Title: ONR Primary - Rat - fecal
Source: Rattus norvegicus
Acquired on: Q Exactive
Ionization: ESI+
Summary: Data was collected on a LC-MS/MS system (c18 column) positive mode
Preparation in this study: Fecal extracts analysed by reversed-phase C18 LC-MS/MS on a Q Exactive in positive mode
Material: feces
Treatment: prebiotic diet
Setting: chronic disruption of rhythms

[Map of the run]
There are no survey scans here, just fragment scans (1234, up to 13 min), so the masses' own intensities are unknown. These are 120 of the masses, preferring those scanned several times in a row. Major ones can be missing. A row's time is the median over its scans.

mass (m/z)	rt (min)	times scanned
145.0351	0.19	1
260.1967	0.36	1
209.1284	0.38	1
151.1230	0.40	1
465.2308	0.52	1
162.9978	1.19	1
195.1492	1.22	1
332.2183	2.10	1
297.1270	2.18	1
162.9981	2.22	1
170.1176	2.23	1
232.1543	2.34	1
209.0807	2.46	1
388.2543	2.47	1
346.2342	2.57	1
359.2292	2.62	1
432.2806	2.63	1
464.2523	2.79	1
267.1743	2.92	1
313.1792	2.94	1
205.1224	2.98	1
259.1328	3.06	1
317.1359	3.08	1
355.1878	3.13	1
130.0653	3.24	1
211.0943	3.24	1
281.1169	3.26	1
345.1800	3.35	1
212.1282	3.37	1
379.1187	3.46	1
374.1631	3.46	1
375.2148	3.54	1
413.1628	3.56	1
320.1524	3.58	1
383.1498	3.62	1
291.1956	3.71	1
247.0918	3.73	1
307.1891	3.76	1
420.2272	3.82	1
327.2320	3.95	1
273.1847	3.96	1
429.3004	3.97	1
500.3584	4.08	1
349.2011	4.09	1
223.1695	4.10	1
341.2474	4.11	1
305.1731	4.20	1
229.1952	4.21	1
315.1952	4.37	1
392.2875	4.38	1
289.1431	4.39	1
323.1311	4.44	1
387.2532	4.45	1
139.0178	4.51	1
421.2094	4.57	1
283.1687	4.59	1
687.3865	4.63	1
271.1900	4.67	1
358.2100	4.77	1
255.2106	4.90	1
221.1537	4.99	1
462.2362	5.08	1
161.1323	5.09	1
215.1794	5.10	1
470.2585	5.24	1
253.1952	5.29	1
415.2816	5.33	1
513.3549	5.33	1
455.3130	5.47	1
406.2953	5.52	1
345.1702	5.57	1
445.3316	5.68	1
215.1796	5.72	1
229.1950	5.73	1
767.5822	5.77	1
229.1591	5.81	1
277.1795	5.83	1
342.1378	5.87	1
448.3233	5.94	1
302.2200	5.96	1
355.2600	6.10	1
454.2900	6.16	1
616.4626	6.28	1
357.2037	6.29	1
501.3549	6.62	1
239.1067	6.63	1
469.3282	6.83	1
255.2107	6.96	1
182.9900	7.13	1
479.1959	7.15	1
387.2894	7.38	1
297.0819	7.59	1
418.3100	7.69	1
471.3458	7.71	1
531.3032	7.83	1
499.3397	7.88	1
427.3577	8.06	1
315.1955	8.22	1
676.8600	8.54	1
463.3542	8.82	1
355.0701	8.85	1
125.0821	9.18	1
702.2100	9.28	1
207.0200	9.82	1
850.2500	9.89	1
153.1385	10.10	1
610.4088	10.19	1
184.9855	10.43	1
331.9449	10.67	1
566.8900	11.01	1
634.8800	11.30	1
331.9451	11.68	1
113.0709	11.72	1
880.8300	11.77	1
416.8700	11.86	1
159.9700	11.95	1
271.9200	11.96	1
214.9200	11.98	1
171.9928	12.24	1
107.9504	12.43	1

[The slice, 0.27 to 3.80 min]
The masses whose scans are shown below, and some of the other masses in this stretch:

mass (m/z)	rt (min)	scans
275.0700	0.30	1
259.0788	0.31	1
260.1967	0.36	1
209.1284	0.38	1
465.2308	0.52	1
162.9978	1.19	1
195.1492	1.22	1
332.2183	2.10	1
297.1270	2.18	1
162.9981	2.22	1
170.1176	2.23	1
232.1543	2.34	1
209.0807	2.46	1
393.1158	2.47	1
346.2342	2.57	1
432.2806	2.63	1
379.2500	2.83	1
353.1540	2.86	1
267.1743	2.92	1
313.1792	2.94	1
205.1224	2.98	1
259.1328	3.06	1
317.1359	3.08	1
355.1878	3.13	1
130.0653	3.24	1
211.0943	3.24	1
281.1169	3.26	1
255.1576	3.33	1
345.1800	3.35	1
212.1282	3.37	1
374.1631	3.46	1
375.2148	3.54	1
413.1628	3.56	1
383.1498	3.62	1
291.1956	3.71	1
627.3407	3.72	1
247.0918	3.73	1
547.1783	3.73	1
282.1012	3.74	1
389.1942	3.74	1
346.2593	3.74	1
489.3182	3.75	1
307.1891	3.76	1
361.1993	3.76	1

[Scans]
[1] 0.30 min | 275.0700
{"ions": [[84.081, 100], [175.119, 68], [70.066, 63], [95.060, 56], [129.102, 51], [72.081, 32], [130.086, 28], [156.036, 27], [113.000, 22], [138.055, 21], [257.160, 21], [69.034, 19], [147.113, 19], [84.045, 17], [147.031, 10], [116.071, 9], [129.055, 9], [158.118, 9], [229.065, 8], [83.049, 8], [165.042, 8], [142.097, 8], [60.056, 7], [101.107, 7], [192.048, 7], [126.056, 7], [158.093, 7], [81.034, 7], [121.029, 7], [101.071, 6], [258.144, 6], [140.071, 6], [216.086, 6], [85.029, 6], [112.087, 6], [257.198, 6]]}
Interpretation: By mass alone: 140.071 C7H10NO2+, 138.055 C7H8NO2+, 130.086 C6H12NO2+, 129.102 C6H13N2O+, 129.055 C6H9O3+, 126.056 C6H8NO2+, 116.071 C5H10NO2+, 101.107 C5H13N2+, 101.071 C4H9N2O+, 95.060 C5H7N2+, 85.029 C4H5O2+, 84.081 C5H10N+, 84.045 C4H6NO+, 83.049 C5H7O+, 81.034 C5H5O+, 72.081 C4H10N+, 70.066 C4H8N+, 69.034 C4H5O+.

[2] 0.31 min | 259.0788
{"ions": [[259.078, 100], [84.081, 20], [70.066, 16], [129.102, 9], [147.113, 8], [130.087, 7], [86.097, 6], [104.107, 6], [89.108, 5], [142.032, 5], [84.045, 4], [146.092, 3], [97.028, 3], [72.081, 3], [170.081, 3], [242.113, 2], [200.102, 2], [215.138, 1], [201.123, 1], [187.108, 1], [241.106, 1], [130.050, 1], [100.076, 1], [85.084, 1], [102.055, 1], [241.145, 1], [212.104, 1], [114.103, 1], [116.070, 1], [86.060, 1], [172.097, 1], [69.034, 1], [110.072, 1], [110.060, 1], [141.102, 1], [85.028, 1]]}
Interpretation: By mass alone: 146.092 C5H12N3O2+, 97.028 C5H5O2+, 84.081 C5H10N+, 84.045 C4H6NO+, 72.081 C4H10N+, 70.066 C4H8N+.

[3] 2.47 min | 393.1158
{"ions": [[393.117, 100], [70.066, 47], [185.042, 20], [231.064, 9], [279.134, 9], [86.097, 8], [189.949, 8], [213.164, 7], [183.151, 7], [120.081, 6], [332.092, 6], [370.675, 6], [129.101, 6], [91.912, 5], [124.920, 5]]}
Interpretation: Mass differences fit C6H10O5 to 231.064. By mass alone: 120.081 C8H10N+, 86.097 C5H12N+, 70.066 C4H8N+.

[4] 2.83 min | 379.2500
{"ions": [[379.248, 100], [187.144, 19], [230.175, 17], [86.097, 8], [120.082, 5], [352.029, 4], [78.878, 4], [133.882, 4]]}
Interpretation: By mass alone: 120.082 C8H10N+, 86.097 C5H12N+.

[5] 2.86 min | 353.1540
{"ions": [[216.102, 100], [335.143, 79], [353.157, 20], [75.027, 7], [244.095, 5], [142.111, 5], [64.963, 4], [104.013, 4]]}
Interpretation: Tentative formulas, best first: C17H25N2O4S+ 0.14.

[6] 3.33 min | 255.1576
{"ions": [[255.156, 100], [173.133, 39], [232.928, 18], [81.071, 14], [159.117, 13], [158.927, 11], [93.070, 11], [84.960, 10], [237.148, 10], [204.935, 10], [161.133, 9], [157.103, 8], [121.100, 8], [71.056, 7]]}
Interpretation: Mass differences fit H2O to 237.148.

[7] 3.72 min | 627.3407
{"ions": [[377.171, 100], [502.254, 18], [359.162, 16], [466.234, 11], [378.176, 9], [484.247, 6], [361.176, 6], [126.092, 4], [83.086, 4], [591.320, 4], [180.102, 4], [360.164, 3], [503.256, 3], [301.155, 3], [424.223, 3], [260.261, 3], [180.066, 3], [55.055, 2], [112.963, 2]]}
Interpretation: Ion formula probably C33H47N4O8+. Estimated probability 0.63.
Peaks:
- 359.162 C19H23N2O5+
- 361.176 C19H25N2O5+
- 377.171 C19H25N2O6+
- 466.234 C26H32N3O5+ loss of C7H15NO3
- 502.254 C26H36N3O7+ loss of C7H11NO

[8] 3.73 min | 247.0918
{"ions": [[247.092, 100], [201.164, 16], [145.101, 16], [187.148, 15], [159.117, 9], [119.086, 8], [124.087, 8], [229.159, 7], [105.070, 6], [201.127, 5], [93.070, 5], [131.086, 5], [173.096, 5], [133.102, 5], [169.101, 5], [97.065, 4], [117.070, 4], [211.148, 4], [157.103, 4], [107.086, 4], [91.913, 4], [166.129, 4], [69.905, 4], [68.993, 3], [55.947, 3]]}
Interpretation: By mass alone: 169.101 C13H13+, 145.101 C11H13+, 133.102 C10H13+, 131.086 C10H11+, 124.087 C6H10N3+, 119.086 C9H11+, 107.086 C8H11+, 105.070 C8H9+, 93.070 C7H9+.

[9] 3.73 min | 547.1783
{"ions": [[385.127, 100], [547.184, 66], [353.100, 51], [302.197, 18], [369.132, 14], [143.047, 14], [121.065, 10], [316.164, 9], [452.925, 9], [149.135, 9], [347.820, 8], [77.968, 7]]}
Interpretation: Mass differences fit C6H10O5 to 385.127. By mass alone: 121.065 C8H9O+.

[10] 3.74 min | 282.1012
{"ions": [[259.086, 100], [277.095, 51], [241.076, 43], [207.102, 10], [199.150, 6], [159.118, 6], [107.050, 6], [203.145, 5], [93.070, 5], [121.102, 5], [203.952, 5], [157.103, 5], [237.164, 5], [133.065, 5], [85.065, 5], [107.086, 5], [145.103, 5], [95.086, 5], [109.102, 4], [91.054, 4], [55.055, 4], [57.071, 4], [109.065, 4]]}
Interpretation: By mass alone: 121.102 C9H13+, 93.070 C7H9+.

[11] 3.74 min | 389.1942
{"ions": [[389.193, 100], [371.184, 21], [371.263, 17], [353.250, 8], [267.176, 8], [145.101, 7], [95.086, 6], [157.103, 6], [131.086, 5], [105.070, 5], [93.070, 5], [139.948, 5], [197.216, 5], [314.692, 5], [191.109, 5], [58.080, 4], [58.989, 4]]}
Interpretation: Ion formula probably C20H30NaO6+. This scan alone may not settle the call.

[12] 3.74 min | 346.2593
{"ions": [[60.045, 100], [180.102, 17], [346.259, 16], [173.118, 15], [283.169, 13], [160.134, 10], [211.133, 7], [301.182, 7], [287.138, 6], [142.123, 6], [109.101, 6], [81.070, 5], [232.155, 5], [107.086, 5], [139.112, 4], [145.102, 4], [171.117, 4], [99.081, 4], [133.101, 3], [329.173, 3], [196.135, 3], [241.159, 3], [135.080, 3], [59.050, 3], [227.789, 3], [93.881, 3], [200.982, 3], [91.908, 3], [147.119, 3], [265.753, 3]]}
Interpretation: Ion formula probably C18H36NO5+. This scan alone may not settle the call. Estimated probability 0.72.
Peaks:
- 60.045 C2H6NO+
- 81.070 C6H9+
- 107.086 C8H11+
- 109.101 C8H13+
- 139.112 C9H15O+
- 142.123 C8H16NO+
- 145.102 C11H13+
- 160.134 C8H18NO2+ loss of C10H18O3
- 173.118 C9H17O3+ loss of C9H19NO2
- 180.102 C10H14NO2+
- 232.155 C11H22NO4+ loss of C7H14O
- 346.259 precursor

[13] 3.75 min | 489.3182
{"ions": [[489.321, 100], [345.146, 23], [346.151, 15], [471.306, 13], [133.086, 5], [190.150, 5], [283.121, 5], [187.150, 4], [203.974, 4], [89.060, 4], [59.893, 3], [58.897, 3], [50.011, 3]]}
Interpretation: Ion formula probably C27H46NaO6+. This scan alone may not settle the call.

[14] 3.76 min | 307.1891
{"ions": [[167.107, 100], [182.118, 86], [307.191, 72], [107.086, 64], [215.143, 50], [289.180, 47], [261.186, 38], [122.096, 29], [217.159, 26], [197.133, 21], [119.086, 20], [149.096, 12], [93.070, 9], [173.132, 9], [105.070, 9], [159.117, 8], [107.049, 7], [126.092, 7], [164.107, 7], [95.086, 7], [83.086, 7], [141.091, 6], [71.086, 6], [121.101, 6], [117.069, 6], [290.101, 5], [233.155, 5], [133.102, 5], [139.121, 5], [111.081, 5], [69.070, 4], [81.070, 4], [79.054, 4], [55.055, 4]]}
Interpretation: Ion formula probably C18H27O4+. Estimated probability 0.80.
Peaks:
- 69.070 C5H9+
- 71.086 C5H11+
- 79.054 C6H7+
- 81.070 C6H9+
- 83.086 C6H11+
- 93.070 C7H9+
- 95.086 C7H11+
- 105.070 C8H9+
- 107.049 C7H7O+
- 107.086 C8H11+
- 111.081 C7H11O+ loss of C11H16O3
- 117.069 C9H9+ loss of C9H18O4
- 119.086 C9H11+ loss of C9H16O4
- 121.101 C9H13+ loss of C9H14O4
- 133.102 C10H13+ loss of C8H14O4
- 141.091 C8H13O2+ loss of C10H14O2
- 149.096 C10H13O+ loss of C8H14O3
- 159.117 C12H15+ loss of C6H12O4
- 167.107 C10H15O2+ loss of C8H12O2
- 173.132 C13H17+ loss of C5H10O4
- 197.133 C15H17+
- 215.143 C15H19O+ loss of C3H8O3
- 217.159 C15H21O+ loss of C3H6O3
- 289.180 C18H25O3+ loss of H2O
- 307.191 precursor

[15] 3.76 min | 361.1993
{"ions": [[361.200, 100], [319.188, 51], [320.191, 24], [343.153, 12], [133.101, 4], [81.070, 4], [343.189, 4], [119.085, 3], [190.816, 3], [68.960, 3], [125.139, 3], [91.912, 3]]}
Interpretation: Mass differences fit C2H2O to 319.188. By mass alone: 133.101 C10H13+, 119.085 C9H11+, 81.070 C6H9+.

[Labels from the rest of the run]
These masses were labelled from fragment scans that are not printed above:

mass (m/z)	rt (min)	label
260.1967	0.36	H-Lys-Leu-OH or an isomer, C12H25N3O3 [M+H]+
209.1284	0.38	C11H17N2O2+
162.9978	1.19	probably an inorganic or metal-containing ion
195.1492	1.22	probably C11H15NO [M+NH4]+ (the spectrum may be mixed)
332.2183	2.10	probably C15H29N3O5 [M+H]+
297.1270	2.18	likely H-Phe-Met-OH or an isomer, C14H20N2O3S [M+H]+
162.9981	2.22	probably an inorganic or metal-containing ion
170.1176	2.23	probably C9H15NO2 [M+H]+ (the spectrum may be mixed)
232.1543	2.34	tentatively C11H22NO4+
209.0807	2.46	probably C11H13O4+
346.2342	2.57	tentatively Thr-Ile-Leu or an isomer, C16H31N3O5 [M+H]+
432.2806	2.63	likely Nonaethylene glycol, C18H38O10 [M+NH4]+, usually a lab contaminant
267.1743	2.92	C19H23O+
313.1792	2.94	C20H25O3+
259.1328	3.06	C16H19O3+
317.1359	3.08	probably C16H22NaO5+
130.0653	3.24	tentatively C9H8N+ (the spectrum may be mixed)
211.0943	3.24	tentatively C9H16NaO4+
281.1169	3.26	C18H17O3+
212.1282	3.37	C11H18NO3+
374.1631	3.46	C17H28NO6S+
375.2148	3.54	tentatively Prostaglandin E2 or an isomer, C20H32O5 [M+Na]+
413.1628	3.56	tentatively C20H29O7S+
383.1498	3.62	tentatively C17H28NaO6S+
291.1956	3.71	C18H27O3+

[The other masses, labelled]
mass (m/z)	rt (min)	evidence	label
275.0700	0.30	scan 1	unknown
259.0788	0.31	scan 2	unknown
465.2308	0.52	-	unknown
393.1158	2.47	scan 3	unknown
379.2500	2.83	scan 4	unknown
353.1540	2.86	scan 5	unknown
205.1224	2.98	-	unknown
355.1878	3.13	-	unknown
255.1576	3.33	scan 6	unknown
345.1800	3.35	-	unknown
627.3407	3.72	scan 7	tentatively C33H47N4O8+
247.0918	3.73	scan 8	unknown
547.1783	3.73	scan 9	unknown
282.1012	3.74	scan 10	unknown
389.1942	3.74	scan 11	tentatively C20H30NaO6+
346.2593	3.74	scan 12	tentatively C18H36NO5+
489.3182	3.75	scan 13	tentatively C27H46NaO6+
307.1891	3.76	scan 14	tentatively C18H27O4+
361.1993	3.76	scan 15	unknown